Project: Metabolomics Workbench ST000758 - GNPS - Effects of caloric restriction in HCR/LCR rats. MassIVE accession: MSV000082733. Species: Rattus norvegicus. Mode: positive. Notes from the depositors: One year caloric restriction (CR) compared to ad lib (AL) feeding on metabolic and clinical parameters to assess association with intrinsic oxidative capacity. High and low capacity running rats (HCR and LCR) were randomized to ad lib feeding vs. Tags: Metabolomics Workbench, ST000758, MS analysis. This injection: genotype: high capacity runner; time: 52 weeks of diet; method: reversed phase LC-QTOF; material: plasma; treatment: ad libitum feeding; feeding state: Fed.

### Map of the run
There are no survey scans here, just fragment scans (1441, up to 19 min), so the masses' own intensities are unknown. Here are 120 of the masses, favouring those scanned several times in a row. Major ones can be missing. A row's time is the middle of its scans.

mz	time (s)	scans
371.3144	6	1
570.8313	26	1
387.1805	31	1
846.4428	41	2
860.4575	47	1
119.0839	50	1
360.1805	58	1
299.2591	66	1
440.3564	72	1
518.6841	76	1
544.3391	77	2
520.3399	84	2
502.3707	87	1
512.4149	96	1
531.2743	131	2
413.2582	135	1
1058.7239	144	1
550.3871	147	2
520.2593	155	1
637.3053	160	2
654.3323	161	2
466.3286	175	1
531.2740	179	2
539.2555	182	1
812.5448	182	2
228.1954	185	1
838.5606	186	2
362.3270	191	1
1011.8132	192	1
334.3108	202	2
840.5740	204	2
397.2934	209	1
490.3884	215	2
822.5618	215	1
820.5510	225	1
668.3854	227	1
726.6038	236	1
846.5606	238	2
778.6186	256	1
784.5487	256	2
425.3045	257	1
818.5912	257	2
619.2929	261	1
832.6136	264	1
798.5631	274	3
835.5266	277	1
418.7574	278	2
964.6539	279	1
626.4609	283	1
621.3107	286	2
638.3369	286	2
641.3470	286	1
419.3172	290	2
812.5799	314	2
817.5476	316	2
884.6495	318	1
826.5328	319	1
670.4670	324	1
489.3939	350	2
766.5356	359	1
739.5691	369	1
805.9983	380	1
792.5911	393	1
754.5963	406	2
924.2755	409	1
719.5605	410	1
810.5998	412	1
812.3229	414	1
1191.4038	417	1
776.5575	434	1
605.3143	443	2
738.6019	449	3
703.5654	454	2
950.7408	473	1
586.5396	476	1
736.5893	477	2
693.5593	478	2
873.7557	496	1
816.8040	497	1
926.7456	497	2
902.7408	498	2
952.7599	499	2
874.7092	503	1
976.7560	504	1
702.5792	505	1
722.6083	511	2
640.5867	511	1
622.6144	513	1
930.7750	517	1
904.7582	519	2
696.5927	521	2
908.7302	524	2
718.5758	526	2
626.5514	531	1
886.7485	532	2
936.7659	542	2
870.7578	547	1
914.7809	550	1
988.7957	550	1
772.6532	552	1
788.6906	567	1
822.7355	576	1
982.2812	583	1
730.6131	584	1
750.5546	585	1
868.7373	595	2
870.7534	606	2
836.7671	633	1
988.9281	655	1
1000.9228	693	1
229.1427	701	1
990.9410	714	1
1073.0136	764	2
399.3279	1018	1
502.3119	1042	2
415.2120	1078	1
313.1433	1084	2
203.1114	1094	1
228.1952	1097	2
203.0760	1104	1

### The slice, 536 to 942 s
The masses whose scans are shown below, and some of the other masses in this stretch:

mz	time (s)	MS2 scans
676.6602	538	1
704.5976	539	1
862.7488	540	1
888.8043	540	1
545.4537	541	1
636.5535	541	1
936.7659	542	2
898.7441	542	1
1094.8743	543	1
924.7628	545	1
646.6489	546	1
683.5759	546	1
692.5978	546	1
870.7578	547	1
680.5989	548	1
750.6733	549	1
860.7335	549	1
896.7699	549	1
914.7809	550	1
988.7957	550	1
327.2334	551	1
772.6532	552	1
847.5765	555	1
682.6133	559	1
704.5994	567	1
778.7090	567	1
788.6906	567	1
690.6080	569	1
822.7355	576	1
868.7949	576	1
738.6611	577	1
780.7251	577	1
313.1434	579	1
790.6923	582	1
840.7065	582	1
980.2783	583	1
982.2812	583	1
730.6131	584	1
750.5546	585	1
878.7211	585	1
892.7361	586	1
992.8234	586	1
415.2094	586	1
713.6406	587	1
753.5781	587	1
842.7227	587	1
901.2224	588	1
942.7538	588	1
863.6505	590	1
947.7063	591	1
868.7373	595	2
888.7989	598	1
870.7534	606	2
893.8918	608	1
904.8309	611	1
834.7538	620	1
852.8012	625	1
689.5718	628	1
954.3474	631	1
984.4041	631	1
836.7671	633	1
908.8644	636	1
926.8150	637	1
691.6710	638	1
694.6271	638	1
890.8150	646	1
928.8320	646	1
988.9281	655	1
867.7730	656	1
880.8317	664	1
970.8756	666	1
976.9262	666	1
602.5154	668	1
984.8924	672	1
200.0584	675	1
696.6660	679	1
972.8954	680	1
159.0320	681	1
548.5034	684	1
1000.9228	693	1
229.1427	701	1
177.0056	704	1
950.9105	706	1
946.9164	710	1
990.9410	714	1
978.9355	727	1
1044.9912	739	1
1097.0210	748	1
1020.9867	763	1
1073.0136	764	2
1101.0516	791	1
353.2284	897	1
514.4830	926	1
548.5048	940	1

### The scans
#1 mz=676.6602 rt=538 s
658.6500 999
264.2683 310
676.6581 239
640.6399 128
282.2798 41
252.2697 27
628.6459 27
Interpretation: Cer 18:1;O2/26:1, C44H85NO3, [M+H]+; ceramide by its class-specific fragments.
Peaks: 264.2683 C18H34N+ | 282.2798 C18H36NO+ | 640.6399 C44H82NO+ (loss of 2 H2O) | 658.6500 C44H84NO2+ (loss of H2O) | 676.6581 C44H86NO3+ (precursor)

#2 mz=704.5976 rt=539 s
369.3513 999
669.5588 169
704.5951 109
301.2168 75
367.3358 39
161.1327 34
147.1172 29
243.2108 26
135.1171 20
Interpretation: Composition C47H78NO3+; not identified further. Class: Steroids and steroid derivatives.
Peaks: 301.2168 C20H29O2+ | 369.3513 C27H45+ | 669.5588 C47H73O2+ (loss of H2O + NH3) | 704.5951 C47H78NO3+ (precursor)

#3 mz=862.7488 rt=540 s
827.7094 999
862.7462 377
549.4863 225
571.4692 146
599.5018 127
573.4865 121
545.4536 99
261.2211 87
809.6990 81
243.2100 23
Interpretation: Likely formula C53H96O7 ([M+NH4]+, ion C53H100NO7+).
Peaks: 261.2211 C18H29O+ | 549.4863 C35H65O4+ | 573.4865 C37H65O4+ | 809.6990 C53H93O5+ (loss of 2 H2O + NH3) | 827.7094 C53H95O6+ (loss of H2O + NH3) | 862.7462 C53H100NO7+ (precursor)

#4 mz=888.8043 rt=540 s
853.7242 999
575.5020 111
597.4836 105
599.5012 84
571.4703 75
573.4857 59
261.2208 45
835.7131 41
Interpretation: Ion formula probably C56H106NO6+. Some main peaks are unassigned, so the spectrum may be mixed.

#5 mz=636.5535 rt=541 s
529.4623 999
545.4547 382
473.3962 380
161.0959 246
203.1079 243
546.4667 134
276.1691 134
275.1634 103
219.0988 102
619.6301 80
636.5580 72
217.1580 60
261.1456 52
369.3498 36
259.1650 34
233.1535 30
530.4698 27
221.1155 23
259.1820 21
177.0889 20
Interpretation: Ion formula probably C39H74NO5+. Some main peaks are unassigned, so the spectrum may be mixed.

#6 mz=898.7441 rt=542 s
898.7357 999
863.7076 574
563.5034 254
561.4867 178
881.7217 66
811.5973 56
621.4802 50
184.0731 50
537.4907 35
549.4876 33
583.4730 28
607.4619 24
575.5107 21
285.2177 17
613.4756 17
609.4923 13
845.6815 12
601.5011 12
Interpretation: Precursor loses NH3 to 881.7217, H2O + NH3 to 863.7076.

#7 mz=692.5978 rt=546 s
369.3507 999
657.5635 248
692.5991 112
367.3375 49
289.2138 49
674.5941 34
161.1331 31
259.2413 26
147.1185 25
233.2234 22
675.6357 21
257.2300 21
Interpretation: Tentatively the lipid CE 19:4;O (C46H74O3, [M+NH4]+).
Peaks: 367.3375 C27H43+ | 369.3507 C27H45+ | 657.5635 C46H73O2+ (loss of H2O + NH3) | 692.5991 C46H78NO3+ (precursor)

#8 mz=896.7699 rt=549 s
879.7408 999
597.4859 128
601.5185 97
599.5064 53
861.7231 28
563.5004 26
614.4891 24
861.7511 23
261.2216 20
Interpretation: Ion formula probably C57H102NO6+.
Peaks: 597.4859 C39H65O4+ | 599.5064 C39H67O4+ | 601.5185 C39H69O4+ | 879.7408 C57H99O6+ (loss of NH3)

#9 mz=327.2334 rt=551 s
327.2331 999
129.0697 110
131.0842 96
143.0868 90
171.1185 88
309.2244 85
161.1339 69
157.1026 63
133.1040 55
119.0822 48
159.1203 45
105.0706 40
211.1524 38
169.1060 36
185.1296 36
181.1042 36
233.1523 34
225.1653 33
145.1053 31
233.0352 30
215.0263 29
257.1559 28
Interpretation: Ion formula probably C22H31O2+. A better scan would help confirm this.

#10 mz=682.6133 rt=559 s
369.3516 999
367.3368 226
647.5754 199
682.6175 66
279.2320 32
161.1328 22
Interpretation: Composition C45H80NO3+; not identified further. Class: Steroids and steroid derivatives.
Peaks: 367.3368 C27H43+ | 369.3516 C27H45+ | 647.5754 C45H75O2+ (loss of H2O + NH3) | 682.6175 C45H80NO3+ (precursor)

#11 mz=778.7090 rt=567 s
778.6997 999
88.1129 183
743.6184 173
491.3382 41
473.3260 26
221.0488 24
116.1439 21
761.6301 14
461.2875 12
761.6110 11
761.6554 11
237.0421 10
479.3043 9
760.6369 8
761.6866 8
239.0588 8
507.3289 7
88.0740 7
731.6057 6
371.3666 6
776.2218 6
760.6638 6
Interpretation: By mass alone: 116.1439 C7H18N+, 88.1129 C5H14N+.

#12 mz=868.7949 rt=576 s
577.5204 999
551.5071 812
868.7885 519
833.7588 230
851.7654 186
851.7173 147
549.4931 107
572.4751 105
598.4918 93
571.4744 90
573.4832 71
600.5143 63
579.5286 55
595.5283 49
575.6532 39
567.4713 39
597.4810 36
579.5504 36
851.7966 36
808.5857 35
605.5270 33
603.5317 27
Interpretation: Ion formula probably C53H106NO7+.

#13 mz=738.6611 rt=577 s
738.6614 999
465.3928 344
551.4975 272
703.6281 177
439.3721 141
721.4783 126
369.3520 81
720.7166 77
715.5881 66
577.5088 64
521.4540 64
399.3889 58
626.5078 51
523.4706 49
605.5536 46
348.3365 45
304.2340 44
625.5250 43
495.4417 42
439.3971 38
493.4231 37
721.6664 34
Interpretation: triacylglycerol; TG 42:1; C45H84O6; [M+NH4]+.
Peaks: 369.3520 C27H45+ | 465.3928 C29H53O4+ | 495.4417 C31H59O4+ | 523.4706 C33H63O4+ | 577.5088 C36H67NO4+• | 703.6281 C45H83O5+ (loss of H2O + NH3) | 738.6614 C45H88NO6+ (precursor)

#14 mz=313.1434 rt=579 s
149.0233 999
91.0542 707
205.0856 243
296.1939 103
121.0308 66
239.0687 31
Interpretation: Likely Benzyl butyl phthalate, CCCCOC(=O)c1ccccc1C(=O)OCc1ccccc1 or a close isomer (C19H20O4, [M+H]+). Class: Benzene and substituted derivatives.
Peaks: 91.0542 C7H7+ | 149.0233 C8H5O3+ | 205.0856 C12H13O3+
Possible structures for C19H20O4 [M+H]+ (probability): 0.45 Benzyl butyl phthalate, CCCCOC(=O)c1ccccc1C(=O)OCc1ccccc1 | 0.55 not listed

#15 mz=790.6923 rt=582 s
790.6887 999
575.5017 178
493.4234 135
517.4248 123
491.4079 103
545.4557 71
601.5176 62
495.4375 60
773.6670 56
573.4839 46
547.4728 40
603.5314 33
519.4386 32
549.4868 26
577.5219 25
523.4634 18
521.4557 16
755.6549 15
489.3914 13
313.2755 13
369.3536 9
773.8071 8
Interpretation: [M+NH4]+ of TG 46:3, C49H88O6 (rule-based lipid annotation).
Peaks: 313.2755 C19H37O3+ | 369.3536 C27H45+ | 491.4079 C31H55O4+ | 493.4234 C31H57O4+ | 517.4248 C33H57O4+ | 521.4557 C33H61O4+ | 545.4557 C35H61O4+ | 547.4728 C35H63O4+ | 549.4868 C35H65O4+ | 575.5017 C37H67O4+ | 577.5219 C37H69O4+ | 601.5176 C39H69O4+ | 755.6549 C49H87O5+ (loss of H2O + NH3) | 773.6670 C49H89O6+ (loss of NH3) | 790.6887 C49H92NO6+ (precursor)

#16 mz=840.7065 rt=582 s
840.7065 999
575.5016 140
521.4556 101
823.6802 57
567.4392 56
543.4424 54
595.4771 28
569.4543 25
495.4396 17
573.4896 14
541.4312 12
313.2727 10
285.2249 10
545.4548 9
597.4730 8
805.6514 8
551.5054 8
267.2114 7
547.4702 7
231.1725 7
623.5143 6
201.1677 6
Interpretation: triacylglycerol; TG 50:6; C53H90O6; [M+NH4]+.
Peaks: 267.2114 C20H27+ | 313.2727 C19H37O3+ | 495.4396 C31H59O4+ | 521.4556 C33H61O4+ | 543.4424 C35H59O4+ | 545.4548 C35H61O4+ | 547.4702 C35H63O4+ | 551.5054 C35H67O4+ | 567.4392 C37H59O4+ | 569.4543 C37H61O4+ | 573.4896 C37H65O4+ | 575.5016 C37H67O4+ | 823.6802 C53H91O6+ (loss of NH3) | 840.7065 C53H94NO6+ (precursor)

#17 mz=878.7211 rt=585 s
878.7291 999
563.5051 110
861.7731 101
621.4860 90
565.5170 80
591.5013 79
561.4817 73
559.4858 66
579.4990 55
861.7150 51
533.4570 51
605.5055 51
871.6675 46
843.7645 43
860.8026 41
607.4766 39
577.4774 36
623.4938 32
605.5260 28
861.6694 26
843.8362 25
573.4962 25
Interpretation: Ion formula probably C56H96NO6+. Class: Glycerolipids.
Peaks: 533.4570 C34H61O4+ | 559.4858 C40H63O+ | 563.5051 C36H67O4+ | 565.5170 C36H69O4+ | 579.4990 C36H67O5+ | 605.5055 C37H67NO5+• | 621.4860 C41H65O4+ | 623.4938 C40H65NO4+• | 878.7291 C56H96NO6+ (precursor)

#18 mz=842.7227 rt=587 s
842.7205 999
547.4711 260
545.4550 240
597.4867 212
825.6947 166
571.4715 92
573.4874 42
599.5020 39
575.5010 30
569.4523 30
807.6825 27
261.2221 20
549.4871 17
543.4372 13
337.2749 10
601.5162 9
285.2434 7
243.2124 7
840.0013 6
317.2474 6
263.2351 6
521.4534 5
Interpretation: Level 3: TG 50:5 | C53H92O6 | [M+NH4]+.
Peaks: 261.2221 C18H29O+ | 545.4550 C35H61O4+ | 547.4711 C35H63O4+ | 549.4871 C35H65O4+ | 571.4715 C37H63O4+ | 573.4874 C37H65O4+ | 597.4867 C39H65O4+ | 599.5020 C39H67O4+ | 825.6947 C53H93O6+ (loss of NH3) | 842.7205 C53H96NO6+ (precursor)

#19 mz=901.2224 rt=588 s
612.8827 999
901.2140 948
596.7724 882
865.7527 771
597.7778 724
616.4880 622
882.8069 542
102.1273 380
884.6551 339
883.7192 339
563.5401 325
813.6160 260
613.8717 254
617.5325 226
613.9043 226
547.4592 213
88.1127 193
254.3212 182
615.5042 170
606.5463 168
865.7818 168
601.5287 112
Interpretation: By mass alone: 102.1273 C6H16N+, 88.1127 C5H14N+.

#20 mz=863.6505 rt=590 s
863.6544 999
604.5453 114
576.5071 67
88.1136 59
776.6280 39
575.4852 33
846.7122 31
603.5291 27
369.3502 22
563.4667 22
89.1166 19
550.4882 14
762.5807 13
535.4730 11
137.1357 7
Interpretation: Appears at about the same time as scan 18, and the two masses fit one molecule, C53H92O6, as [M+NH4]+ there and [M+K]+ here. That would make the ion C53H92KO6+.

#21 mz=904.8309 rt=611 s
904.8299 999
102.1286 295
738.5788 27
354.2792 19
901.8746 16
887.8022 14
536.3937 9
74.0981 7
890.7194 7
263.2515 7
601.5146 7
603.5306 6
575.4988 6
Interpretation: Ion formula probably C57H110NO6+. A better scan would help confirm this.
Peaks: 354.2792 C24H36NO+ | 904.8299 C57H110NO6+ (precursor)

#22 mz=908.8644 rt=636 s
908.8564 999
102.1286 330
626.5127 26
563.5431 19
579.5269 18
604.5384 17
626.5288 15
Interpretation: Ion formula probably C57H114NO6+.
Peaks: 563.5431 C37H71O3+ | 908.8564 C57H114NO6+ (precursor)

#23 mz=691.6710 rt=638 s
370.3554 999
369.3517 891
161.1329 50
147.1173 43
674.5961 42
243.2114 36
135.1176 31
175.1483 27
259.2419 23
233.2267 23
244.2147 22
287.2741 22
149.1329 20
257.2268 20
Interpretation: Tentative formulas, best first: C44H87N2O3+, score 0.40.

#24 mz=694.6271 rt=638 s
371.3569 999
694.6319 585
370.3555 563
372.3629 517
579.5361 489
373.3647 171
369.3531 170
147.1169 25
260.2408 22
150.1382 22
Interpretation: Tentative formulas, best first: C45H80N3O2+, score 0.13.

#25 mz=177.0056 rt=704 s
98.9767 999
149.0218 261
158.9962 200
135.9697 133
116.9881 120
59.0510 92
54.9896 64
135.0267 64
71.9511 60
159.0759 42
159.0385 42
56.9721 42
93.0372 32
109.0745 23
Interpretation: Likely metal adduct ion.

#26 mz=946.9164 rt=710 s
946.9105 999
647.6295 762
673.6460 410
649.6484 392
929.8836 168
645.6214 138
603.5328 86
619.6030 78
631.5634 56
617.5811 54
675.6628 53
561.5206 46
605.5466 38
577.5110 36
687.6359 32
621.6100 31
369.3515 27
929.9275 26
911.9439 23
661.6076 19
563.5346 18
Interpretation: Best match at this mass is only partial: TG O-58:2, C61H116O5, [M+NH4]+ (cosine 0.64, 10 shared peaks).

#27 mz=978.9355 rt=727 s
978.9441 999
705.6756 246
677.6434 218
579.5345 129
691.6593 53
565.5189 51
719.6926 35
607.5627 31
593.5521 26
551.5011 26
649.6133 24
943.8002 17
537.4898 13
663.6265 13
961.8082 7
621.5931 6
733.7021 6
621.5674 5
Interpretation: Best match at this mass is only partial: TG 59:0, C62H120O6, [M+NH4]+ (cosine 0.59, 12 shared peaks).

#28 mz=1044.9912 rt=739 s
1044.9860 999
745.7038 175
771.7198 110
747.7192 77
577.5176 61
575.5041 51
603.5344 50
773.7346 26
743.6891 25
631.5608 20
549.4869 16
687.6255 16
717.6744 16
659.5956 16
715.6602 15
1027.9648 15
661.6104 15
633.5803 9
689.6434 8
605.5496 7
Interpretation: Composition C67H130NO6+; not identified further.

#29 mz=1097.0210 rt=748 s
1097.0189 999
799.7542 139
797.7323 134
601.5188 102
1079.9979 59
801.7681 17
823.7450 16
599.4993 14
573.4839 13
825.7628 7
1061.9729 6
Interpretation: Likely formula C71H130O6 ([M+NH4]+, ion C71H134NO6+).

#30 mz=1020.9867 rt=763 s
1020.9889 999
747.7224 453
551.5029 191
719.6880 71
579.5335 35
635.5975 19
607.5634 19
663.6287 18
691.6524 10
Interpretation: Ion formula probably C65H130NO6+.
Peaks: 579.5335 C37H71O4+ | 635.5975 C41H79O4+ | 747.7224 C49H95O4+ | 1020.9889 C65H130NO6+ (precursor)

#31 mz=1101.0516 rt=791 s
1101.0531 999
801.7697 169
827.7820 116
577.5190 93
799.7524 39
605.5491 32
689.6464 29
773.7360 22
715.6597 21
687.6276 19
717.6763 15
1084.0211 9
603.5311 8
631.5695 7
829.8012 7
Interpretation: Ion formula probably C71H138NO6+.
Peaks: 631.5695 C41H75O4+ | 687.6276 C45H83O4+ | 689.6464 C45H85O4+ | 715.6597 C47H87O4+ | 717.6763 C47H89O4+ | 773.7360 C51H97O4+ | 799.7524 C53H99O4+ | 801.7697 C53H101O4+ | 827.7820 C55H103O4+ | 829.8012 C55H105O4+ | 1101.0531 C71H138NO6+ (precursor)

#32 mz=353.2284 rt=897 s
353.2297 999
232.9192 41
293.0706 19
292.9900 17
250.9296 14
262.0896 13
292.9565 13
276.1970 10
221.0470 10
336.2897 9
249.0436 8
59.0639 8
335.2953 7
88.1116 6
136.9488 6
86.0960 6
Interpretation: By mass alone: 88.1116 C5H14N+, 86.0960 C5H12N+.

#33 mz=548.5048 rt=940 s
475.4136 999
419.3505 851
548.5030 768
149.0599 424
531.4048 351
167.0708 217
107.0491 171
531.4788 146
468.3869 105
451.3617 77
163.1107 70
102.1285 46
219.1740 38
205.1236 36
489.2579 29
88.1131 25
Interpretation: Likely Irganox 1076, CCCCCCCCCCCCCCCCCCOC(=O)CCc1cc(C(C)(C)C)c(O)c(C(C)(C)C)c1 or a close isomer (C35H62O3, [M+NH4]+). Class: Fatty Acyls.
Peaks: 107.0491 C7H7O+ | 149.0599 C9H9O2+ | 167.0708 C9H11O3+ | 419.3505 C27H47O3+ | 475.4136 C31H55O3+ (loss of C4H11N) | 531.4788 C35H63O3+ (loss of NH3) | 548.5030 C35H66NO3+ (precursor)
Possible structures for C35H62O3 [M+NH4]+ (probability): 0.38 Irganox 1076, CCCCCCCCCCCCCCCCCCOC(=O)CCc1cc(C(C)(C)C)c(O)c(C(C)(C)C)c1 | 0.03 octadecyl 3-(2,3-ditert-butyl-4-hydroxyphenyl)propanoate, CCCCCCCCCCCCCCCCCCOC(=O)CCc1ccc(O)c(C(C)(C)C)c1C(C)(C)C | 0.59 not listed

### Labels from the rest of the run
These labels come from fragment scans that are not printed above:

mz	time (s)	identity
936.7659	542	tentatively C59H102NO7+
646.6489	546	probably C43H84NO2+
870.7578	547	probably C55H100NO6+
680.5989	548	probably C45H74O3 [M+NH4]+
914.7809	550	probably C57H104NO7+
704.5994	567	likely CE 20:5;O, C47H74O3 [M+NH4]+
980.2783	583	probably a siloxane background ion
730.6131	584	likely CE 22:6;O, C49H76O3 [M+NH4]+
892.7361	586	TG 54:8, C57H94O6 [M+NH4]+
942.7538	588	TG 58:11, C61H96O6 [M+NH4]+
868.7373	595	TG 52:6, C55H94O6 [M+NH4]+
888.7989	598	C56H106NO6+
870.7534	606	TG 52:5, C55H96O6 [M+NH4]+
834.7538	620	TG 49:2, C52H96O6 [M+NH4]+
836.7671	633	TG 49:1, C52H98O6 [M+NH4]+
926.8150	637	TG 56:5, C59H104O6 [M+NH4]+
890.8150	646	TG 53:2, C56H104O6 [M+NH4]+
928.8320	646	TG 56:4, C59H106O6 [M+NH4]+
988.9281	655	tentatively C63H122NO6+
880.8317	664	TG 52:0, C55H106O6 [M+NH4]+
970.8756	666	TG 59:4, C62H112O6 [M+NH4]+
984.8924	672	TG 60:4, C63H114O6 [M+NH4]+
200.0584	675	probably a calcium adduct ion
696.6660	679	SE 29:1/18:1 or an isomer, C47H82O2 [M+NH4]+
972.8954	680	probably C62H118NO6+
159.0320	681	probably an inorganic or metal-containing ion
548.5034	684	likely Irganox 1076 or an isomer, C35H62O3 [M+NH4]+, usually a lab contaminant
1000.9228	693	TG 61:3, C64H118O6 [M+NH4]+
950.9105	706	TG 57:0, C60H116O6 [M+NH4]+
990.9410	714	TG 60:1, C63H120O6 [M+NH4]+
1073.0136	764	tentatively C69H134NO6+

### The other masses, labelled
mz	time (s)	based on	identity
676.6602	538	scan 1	Cer 18:1;O2/26:1, C44H85NO3 [M+H]+
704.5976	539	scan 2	C47H78NO3+
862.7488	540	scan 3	probably C53H96O7 [M+NH4]+
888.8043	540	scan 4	tentatively C56H106NO6+ (the spectrum may be mixed)
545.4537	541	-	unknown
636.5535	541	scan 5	tentatively C39H74NO5+ (the spectrum may be mixed)
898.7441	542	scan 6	unknown
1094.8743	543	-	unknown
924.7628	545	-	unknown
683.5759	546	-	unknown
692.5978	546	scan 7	tentatively CE 19:4;O, C46H74O3 [M+NH4]+
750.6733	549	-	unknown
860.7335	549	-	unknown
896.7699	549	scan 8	tentatively C57H102NO6+
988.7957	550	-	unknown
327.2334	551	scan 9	tentatively C22H31O2+
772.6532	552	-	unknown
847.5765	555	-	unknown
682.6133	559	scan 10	C45H80NO3+
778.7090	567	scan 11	unknown
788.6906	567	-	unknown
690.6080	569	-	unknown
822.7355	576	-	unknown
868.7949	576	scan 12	tentatively C53H106NO7+
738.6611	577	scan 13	TG 42:1, C45H84O6 [M+NH4]+
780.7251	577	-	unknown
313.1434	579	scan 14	likely Benzyl butyl phthalate or an isomer, C19H20O4 [M+H]+, usually a lab contaminant
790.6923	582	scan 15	TG 46:3, C49H88O6 [M+NH4]+
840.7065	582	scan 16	TG 50:6, C53H90O6 [M+NH4]+
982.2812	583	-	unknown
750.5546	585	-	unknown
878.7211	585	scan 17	tentatively C56H96NO6+
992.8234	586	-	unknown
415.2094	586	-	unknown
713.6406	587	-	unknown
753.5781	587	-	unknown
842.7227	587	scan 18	TG 50:5, C53H92O6 [M+NH4]+
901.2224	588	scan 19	unknown
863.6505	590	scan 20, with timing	probably [M+K]+ of the molecule that gives 842.7227 (TG 50:5)
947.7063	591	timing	probably [M+Na]+ of the molecule that gives 942.7538 (TG 58:11)
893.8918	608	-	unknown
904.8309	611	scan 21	tentatively C57H110NO6+
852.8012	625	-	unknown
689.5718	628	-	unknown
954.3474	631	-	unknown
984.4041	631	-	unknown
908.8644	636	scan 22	tentatively C57H114NO6+
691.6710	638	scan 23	unknown
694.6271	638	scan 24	unknown
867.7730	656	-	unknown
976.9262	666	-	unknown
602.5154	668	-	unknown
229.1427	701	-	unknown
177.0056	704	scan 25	probably a metal adduct ion
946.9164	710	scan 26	unknown
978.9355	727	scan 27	unknown
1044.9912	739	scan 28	probably C67H130NO6+
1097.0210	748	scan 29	probably C71H130O6 [M+NH4]+
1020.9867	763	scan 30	tentatively C65H130NO6+
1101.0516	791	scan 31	tentatively C71H138NO6+
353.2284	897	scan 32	unknown
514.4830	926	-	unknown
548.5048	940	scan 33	likely Irganox 1076 or an isomer, C35H62O3 [M+NH4]+, usually a lab contaminant

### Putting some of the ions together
- At 587 s, 2 masses probably come from one molecule, TG 50:5 (C53H92O6): 842.7227 [M+NH4]+ and 863.6505 [M+K]+.
- At 588 s, 2 masses probably come from one molecule, TG 58:11 (C61H96O6): 942.7538 [M+NH4]+ and 947.7063 [M+Na]+.